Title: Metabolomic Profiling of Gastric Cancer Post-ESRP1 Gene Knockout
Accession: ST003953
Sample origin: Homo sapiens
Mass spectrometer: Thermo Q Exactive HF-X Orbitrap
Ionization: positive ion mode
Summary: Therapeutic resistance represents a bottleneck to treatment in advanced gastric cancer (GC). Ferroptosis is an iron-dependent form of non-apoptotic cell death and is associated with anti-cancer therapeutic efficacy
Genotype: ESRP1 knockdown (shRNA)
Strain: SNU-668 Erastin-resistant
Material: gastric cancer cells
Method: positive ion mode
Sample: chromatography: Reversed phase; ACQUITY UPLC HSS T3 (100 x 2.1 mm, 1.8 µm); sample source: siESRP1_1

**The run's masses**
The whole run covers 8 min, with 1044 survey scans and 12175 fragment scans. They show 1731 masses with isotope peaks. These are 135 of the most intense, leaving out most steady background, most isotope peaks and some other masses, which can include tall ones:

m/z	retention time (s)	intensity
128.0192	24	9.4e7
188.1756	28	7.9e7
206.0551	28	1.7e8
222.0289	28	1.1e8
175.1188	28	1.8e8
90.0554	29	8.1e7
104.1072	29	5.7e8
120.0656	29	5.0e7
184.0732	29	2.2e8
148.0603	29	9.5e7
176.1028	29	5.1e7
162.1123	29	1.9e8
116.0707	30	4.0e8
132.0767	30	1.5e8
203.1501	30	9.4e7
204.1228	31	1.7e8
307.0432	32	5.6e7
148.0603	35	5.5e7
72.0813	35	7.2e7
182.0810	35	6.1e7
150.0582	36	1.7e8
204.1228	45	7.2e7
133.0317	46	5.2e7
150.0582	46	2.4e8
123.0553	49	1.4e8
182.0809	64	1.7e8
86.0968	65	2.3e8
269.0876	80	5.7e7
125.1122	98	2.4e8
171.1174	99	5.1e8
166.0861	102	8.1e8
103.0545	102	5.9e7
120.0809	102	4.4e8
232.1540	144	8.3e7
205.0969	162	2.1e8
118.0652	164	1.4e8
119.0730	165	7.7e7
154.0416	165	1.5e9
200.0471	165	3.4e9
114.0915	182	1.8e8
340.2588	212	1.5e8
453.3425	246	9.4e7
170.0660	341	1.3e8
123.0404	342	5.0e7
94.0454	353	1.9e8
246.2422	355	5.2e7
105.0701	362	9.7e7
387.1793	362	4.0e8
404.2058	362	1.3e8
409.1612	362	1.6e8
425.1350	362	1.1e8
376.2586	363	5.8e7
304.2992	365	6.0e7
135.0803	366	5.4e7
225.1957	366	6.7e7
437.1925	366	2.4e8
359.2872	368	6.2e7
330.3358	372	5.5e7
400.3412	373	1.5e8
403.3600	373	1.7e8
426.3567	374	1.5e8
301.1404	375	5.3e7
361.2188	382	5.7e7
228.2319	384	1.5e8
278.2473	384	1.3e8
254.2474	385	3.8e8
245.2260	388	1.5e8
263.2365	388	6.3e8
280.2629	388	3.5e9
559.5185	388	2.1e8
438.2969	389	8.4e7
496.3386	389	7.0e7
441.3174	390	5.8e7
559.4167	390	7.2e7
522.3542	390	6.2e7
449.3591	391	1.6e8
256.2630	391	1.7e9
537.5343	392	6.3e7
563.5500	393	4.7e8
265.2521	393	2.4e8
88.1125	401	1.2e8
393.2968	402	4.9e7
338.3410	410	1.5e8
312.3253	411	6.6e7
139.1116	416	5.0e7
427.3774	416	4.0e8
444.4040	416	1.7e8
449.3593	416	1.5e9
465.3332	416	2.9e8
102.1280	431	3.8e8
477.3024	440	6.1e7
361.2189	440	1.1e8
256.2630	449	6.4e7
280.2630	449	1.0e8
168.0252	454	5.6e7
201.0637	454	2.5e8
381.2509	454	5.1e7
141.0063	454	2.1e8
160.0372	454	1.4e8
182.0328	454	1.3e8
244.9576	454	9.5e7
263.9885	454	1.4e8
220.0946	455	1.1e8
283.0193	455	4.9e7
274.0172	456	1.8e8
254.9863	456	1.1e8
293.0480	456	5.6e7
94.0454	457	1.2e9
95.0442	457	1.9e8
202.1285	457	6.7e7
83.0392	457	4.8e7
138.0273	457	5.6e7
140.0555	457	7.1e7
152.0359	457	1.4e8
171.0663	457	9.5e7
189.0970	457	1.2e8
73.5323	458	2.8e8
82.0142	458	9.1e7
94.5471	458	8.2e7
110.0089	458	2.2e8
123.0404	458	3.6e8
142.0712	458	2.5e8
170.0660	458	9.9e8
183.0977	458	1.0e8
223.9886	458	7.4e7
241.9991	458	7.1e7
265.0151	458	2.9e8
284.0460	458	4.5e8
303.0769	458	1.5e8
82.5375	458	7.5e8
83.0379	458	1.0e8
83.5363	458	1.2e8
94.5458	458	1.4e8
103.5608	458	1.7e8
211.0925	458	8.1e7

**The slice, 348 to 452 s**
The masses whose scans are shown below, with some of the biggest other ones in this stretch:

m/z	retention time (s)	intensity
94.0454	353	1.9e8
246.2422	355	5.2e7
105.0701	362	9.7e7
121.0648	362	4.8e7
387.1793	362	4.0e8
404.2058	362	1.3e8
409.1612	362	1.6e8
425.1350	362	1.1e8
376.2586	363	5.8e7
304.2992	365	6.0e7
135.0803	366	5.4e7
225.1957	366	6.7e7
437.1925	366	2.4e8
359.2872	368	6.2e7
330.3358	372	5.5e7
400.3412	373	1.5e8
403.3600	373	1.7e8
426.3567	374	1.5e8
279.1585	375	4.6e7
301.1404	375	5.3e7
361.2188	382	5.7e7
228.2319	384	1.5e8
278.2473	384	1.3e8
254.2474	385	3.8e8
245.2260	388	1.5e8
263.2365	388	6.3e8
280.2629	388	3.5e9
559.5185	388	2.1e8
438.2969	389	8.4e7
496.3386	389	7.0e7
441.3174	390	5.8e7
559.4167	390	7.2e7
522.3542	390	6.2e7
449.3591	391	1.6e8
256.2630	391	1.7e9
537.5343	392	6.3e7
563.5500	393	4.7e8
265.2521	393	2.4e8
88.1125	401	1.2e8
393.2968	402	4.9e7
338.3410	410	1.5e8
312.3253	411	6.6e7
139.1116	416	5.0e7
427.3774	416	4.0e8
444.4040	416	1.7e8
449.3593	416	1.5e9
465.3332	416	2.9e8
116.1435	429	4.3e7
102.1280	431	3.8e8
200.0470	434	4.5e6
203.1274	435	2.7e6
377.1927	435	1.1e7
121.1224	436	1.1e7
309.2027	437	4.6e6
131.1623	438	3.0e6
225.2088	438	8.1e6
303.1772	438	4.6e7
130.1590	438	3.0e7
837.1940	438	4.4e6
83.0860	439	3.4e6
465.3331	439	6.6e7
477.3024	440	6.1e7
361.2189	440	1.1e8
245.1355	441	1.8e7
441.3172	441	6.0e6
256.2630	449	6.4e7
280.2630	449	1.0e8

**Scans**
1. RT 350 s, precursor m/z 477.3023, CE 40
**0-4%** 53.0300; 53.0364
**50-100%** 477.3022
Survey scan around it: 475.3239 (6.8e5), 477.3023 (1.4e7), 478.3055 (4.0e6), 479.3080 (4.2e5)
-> Composition C22H46NaO9+; not identified further. This ion alone may not settle the call.

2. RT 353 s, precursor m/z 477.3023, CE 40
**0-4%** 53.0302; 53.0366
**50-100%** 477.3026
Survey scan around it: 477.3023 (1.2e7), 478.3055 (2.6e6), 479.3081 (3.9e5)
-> Composition C22H46NaO9+; not identified further. This ion alone may not settle the call.

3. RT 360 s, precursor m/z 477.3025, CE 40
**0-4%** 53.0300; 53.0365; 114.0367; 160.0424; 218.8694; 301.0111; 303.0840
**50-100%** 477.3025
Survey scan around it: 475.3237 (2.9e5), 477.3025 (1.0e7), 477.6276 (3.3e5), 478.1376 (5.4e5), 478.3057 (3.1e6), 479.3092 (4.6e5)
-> Composition C22H46NaO9+; not identified further. This ion alone may not settle the call.

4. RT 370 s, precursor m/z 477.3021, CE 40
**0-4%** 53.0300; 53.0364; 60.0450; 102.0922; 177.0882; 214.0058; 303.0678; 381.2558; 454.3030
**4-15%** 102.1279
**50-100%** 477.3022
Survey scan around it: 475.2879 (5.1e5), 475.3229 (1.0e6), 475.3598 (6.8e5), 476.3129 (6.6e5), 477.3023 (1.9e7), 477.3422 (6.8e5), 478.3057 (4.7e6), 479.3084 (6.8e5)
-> Composition C22H46NaO9+; not identified further. This ion alone may not settle the call.

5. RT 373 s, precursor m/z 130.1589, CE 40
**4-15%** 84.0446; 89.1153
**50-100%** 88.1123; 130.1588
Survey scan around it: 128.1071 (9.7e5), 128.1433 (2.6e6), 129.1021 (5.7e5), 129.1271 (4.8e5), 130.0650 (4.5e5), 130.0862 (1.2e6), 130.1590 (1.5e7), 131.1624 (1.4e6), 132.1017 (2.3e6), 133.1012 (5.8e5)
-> Composition C8H20N+; not identified further. Class: Organonitrogen compounds.
Assigned peaks: 130.1588 C8H20N+ (precursor); 88.1123 C5H14N+

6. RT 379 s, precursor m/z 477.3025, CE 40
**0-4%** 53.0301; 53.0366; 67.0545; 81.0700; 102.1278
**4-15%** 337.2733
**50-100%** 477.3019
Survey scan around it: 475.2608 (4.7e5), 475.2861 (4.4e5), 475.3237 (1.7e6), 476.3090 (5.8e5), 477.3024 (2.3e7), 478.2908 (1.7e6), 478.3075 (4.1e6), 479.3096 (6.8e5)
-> Likely formula C22H46O9 ([M+Na]+, ion C22H46NaO9+). Class: Organooxygen compounds. This ion alone may not settle the call.
Assigned peaks: 477.3019 C22H46NaO9+ (precursor); 337.2733 C21H37O3+; 81.0700 C6H9+; 67.0545 C5H7+

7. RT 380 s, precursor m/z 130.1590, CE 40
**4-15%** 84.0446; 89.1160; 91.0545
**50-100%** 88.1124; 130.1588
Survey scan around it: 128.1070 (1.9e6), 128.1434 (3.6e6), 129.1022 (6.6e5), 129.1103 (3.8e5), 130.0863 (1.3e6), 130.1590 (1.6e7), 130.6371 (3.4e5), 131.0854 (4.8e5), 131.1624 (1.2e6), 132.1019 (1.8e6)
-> Composition C8H20N+; not identified further. Class: Organonitrogen compounds.
Assigned peaks: 130.1588 C8H20N+ (precursor); 88.1124 C5H14N+

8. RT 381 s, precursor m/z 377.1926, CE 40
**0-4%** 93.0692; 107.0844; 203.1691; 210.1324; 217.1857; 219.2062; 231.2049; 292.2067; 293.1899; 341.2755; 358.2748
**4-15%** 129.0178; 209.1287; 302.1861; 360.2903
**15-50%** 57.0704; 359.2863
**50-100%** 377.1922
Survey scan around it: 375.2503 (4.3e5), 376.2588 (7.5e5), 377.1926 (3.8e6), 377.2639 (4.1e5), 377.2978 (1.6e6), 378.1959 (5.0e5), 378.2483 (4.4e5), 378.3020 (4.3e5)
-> Composition C16H34KO7+; not identified further. This ion alone may not settle the call.

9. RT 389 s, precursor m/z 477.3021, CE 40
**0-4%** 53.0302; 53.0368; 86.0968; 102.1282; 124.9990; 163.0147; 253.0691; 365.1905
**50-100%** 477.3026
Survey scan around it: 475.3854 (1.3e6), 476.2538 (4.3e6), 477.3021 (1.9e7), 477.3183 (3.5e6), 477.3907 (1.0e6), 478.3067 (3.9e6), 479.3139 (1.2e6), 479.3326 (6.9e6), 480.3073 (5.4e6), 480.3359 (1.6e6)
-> Small ions: 102.1282 C6H16N+, 86.0968 C5H12N+. No formula scored well. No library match.

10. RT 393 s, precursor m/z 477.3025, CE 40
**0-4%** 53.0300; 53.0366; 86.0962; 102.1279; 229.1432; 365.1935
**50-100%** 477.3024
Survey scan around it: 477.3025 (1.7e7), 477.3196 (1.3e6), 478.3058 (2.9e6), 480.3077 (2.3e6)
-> Small ions: 102.1279 C6H16N+, 86.0962 C5H12N+. No formula scored well. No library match.

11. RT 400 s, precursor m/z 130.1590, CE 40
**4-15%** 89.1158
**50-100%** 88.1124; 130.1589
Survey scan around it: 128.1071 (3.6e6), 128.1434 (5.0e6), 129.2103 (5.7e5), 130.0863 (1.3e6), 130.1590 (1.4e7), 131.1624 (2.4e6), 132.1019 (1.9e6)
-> Composition C8H20N+; not identified further. Class: Organonitrogen compounds.
Assigned peaks: 130.1589 C8H20N+ (precursor); 88.1124 C5H14N+

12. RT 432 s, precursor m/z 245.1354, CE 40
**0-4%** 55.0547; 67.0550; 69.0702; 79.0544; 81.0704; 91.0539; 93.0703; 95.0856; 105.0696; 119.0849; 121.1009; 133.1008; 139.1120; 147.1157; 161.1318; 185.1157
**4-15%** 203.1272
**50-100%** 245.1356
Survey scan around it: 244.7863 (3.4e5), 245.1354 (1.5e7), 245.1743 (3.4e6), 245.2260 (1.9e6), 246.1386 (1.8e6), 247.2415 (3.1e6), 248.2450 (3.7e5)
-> Neutral losses: C2H4O2 to 185.1157. Small ions: 133.1008 C10H13+, 121.1009 C9H13+, 105.0696 C8H9+, 95.0856 C7H11+, 93.0703 C7H9+, 91.0539 C7H7+, 81.0704 C6H9+, 79.0544 C6H7+, 69.0702 C5H9+, 55.0547 C4H7+. Ranked ion formulas (unconfirmed): C10H22NaO5+, score 0.18. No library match.

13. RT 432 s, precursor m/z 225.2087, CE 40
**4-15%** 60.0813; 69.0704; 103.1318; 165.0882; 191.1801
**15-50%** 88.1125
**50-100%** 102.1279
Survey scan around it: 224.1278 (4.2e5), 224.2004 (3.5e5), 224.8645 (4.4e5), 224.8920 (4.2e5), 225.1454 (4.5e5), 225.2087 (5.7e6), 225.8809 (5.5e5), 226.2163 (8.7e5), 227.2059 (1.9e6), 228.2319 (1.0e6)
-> Small ions: 102.1279 C6H16N+, 88.1125 C5H14N+, 60.0813 C3H10N+. No formula scored well. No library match.

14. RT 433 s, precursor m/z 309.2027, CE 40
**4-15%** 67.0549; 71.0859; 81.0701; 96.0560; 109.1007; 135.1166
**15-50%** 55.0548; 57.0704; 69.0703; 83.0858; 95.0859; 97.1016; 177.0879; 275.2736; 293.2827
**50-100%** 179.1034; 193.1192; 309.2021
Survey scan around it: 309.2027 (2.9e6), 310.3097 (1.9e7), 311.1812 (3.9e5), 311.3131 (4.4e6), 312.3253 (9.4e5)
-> Tentative composition C16H30NaO4+. The call may need more than this one scan.
Assigned peaks: 309.2021 C16H30NaO4+ (precursor); 193.1192 C10H18NaO2+; 177.0879 C9H14NaO2+; 135.1166 C10H15+; 109.1007 C8H13+; 97.1016 C7H13+; 95.0859 C7H11+; 83.0858 C6H11+; 81.0701 C6H9+; 71.0859 C5H11+; 69.0703 C5H9+; 67.0549 C5H7+; 57.0704 C4H9+; 55.0548 C4H7+

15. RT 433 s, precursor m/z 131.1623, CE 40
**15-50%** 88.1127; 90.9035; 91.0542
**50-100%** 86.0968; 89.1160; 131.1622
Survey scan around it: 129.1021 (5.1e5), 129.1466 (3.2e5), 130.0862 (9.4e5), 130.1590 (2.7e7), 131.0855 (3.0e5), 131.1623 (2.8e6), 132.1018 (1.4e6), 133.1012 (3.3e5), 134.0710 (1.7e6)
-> Composition C8H20N+; not identified further. The selected precursor is its M+1 isotope peak.

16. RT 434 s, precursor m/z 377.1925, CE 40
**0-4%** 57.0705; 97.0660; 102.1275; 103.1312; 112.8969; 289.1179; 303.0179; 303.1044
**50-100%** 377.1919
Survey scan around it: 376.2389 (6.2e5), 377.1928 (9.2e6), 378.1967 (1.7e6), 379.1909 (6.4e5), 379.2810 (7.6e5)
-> Composition C16H34KO7+; not identified further. This ion alone may not settle the call.

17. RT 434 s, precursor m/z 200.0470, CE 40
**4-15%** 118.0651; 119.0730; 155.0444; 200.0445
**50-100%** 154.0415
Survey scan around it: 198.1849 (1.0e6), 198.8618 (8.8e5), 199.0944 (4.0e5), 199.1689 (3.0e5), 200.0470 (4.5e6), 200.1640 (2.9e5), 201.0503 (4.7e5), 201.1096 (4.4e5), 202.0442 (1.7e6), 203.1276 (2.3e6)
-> [M+H]+ of C9H10ClNO2; probably Fenclonine, NC(Cc1ccc(Cl)cc1)C(=O)O or a near isomer. Class: Carboxylic acids and derivatives.
Structure candidates for C9H10ClNO2 [M+H]+, most likely first: Fenclonine, NC(Cc1ccc(Cl)cc1)C(=O)O (0.46); other (0.54)
Assigned peaks: 154.0415 C8H9ClN+; 119.0730 C8H9N+•; 118.0651 C8H8N+

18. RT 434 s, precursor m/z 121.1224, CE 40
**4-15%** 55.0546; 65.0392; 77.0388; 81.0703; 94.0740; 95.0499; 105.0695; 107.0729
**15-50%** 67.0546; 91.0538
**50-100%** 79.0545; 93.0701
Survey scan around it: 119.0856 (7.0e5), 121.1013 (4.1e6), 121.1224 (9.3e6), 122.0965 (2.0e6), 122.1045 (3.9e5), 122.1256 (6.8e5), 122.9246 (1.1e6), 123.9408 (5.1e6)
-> No formula scored well. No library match.

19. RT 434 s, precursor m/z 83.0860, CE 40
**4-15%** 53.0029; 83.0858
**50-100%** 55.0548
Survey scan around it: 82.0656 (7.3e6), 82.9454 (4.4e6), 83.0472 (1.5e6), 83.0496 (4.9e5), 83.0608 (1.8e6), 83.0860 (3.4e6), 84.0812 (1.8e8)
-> Neutral losses: C2H4 to 55.0548. Small ions: 55.0548 C4H7+. No formula scored well. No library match. The spectrum may be mixed.

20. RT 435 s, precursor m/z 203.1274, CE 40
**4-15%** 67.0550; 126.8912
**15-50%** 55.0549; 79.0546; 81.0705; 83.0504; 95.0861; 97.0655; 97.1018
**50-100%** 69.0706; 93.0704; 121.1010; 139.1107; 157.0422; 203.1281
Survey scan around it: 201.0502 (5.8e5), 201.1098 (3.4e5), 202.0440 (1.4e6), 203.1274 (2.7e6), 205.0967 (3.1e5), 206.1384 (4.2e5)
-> Composition C10H19O4+; not identified further. Possibly formed in the source.
Assigned peaks: 203.1281 C10H19O4+ (precursor); 121.1010 C9H13+; 97.1018 C7H13+; 97.0655 C6H9O+; 95.0861 C7H11+; 93.0704 C7H9+; 81.0705 C6H9+; 79.0546 C6H7+; 69.0706 C5H9+; 67.0550 C5H7+; 55.0549 C4H7+

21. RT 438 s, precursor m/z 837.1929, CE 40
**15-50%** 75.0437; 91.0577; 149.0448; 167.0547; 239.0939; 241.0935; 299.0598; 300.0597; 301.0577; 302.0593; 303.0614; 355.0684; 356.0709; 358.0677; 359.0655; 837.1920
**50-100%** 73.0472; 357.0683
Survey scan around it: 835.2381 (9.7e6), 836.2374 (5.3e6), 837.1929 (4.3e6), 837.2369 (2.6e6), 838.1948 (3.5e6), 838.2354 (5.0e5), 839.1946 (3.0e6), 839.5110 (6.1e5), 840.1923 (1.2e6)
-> Small ions: 149.0448 C5H9O5+, 75.0437 C3H7O2+. No formula scored well. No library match.

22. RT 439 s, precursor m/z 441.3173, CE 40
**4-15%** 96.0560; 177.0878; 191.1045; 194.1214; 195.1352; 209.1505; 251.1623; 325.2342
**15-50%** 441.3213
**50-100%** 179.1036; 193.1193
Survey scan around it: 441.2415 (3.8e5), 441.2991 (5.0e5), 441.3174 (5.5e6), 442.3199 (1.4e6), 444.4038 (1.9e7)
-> Small ions: 96.0560 C4H6N3+. Ranked ion formulas (unconfirmed): C21H41N6O4+, score 0.10. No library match.

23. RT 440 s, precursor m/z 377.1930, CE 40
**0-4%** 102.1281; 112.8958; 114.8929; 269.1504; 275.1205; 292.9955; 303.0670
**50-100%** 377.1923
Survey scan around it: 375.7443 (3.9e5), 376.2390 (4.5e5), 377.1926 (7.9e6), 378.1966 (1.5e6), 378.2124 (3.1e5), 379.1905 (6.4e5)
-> Composition C16H34KO7+; not identified further. This ion alone may not settle the call.

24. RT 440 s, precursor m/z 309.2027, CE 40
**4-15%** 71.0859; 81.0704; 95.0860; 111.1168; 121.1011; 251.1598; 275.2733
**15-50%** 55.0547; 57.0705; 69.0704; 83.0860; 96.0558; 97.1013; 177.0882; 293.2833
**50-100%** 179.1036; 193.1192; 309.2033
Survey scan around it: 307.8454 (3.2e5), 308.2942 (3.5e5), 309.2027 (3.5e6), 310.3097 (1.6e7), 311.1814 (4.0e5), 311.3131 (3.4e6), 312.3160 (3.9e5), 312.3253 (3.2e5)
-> Tentative composition C16H30NaO4+. The call may need more than this one scan.
Assigned peaks: 309.2033 C16H30NaO4+ (precursor); 193.1192 C10H18NaO2+; 179.1036 C9H16NaO2+; 177.0882 C9H14NaO2+; 121.1011 C9H13+; 111.1168 C8H15+; 97.1013 C7H13+; 95.0860 C7H11+; 83.0860 C6H11+; 81.0704 C6H9+; 71.0859 C5H11+; 69.0704 C5H9+; 57.0705 C4H9+; 55.0547 C4H7+

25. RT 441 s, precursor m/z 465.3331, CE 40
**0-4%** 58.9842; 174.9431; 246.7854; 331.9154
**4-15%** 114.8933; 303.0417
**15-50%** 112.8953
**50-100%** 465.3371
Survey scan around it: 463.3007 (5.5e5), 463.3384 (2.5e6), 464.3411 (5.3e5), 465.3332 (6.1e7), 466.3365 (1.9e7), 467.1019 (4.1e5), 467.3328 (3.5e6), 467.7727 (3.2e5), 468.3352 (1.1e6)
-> Composition C26H50KO4+; not identified further. This ion alone may not settle the call.

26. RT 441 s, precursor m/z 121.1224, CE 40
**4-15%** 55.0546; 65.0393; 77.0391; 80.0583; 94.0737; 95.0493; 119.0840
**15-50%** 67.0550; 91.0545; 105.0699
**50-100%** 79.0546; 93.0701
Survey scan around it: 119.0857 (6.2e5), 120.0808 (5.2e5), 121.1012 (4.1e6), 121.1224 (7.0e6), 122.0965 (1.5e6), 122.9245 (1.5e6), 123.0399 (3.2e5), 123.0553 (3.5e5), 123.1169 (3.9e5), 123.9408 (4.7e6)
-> No formula scored well. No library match.

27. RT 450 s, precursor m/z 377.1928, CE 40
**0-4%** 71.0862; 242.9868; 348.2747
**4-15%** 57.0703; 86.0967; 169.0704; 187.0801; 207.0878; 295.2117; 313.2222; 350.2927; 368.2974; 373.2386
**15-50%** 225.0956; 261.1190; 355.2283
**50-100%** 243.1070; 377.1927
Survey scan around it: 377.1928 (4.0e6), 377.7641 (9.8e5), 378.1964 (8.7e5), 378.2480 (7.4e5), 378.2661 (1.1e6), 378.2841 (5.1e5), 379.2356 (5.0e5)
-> Composition C16H34KO7+; not identified further. This ion alone may not settle the call.

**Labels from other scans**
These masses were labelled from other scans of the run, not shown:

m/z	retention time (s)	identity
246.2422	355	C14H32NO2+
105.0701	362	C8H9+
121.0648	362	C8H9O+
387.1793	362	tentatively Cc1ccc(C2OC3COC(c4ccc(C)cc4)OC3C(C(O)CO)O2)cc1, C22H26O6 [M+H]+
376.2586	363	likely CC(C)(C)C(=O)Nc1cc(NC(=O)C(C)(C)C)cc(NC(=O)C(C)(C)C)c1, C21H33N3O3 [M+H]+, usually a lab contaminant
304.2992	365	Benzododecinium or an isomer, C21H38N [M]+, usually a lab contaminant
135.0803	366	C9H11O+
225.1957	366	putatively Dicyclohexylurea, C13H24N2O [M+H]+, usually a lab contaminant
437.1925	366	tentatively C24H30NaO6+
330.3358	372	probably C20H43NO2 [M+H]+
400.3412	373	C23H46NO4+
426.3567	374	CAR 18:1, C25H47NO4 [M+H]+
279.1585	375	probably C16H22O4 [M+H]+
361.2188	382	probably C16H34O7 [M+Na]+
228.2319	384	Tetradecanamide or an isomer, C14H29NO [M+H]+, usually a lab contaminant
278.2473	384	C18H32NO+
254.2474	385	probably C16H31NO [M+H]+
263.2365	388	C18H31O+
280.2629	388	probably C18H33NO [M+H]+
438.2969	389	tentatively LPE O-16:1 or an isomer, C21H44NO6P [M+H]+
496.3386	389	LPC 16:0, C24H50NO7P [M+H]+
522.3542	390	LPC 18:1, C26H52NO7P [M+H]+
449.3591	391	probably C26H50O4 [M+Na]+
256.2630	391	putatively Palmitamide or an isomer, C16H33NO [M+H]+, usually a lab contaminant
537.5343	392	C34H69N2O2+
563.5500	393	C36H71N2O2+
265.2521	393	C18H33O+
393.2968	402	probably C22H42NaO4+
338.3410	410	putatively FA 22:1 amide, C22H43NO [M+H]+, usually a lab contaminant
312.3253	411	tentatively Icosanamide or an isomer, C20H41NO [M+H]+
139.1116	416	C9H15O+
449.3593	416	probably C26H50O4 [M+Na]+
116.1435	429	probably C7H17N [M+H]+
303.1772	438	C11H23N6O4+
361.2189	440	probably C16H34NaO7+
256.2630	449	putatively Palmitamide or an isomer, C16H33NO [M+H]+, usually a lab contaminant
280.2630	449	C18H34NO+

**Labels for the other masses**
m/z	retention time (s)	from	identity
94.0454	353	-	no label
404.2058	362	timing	probably [M+NH4]+ of the molecule that gives 387.1793 (C22H26O6)
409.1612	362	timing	probably [M+Na]+ of the molecule that gives 387.1793 (C22H26O6)
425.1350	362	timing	probably [M+K]+ of the molecule that gives 387.1793 (C22H26O6)
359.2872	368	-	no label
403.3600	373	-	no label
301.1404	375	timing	probably [M+Na]+ of the molecule that gives 279.1585 (C16H22O4)
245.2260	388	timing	probably [M+H-H2O]+ of the molecule that gives 263.2365 (C18H30O)
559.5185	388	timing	probably [2M+H]+ of the molecule that gives 280.2629 (C18H33NO)
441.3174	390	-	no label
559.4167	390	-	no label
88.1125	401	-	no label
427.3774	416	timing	probably [M+H]+ of the molecule that gives 449.3593 (C26H50O4)
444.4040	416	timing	probably [M+NH4]+ of the molecule that gives 449.3593 (C26H50O4)
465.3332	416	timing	probably [M+K]+ of the molecule that gives 449.3593 (C26H50O4)
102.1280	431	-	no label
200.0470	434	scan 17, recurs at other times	likely Fenclonine or an isomer, C9H10ClNO2 [M+H]+, often an added standard (perhaps background, or a peak's tail)
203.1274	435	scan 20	C10H19O4+
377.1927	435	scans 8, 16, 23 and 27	probably C16H34KO7+
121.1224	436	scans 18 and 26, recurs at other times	no label (perhaps background, or a peak's tail)
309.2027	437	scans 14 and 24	tentatively C16H30NaO4+
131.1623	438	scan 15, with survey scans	probably an isotope peak of 130.1590
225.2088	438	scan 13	no label
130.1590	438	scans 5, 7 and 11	C8H20N+
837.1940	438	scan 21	no label
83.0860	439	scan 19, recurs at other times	no label (perhaps background, or a peak's tail)
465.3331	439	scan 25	probably C26H50KO4+
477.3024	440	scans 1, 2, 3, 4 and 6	probably C22H46O9 [M+Na]+
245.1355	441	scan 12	no label
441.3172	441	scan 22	no label

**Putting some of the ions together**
- At 362 s, 4 masses probably come from one molecule, tentatively Cc1ccc(C2OC3COC(c4ccc(C)cc4)OC3C(C(O)CO)O2)cc1 (C22H26O6): 387.1793 [M+H]+, 409.1612 [M+Na]+, 404.2058 [M+NH4]+ and 425.1350 [M+K]+.
- At 375 s, 2 masses probably come from one molecule, C16H22O4: 279.1585 [M+H]+ and 301.1404 [M+Na]+.
- At 388 s, 2 masses probably come from one molecule, C18H33NO: 280.2629 [M+H]+ and 559.5185 [2M+H]+.
- At 388 s, 2 masses probably come from one molecule, C18H30O: 263.2365 [M+H]+ and 245.2260 [M+H-H2O]+.
- At 416 s, 4 masses probably come from one molecule, C26H50O4: 449.3593 [M+Na]+, 427.3774 [M+H]+, 444.4040 [M+NH4]+ and 465.3332 [M+K]+.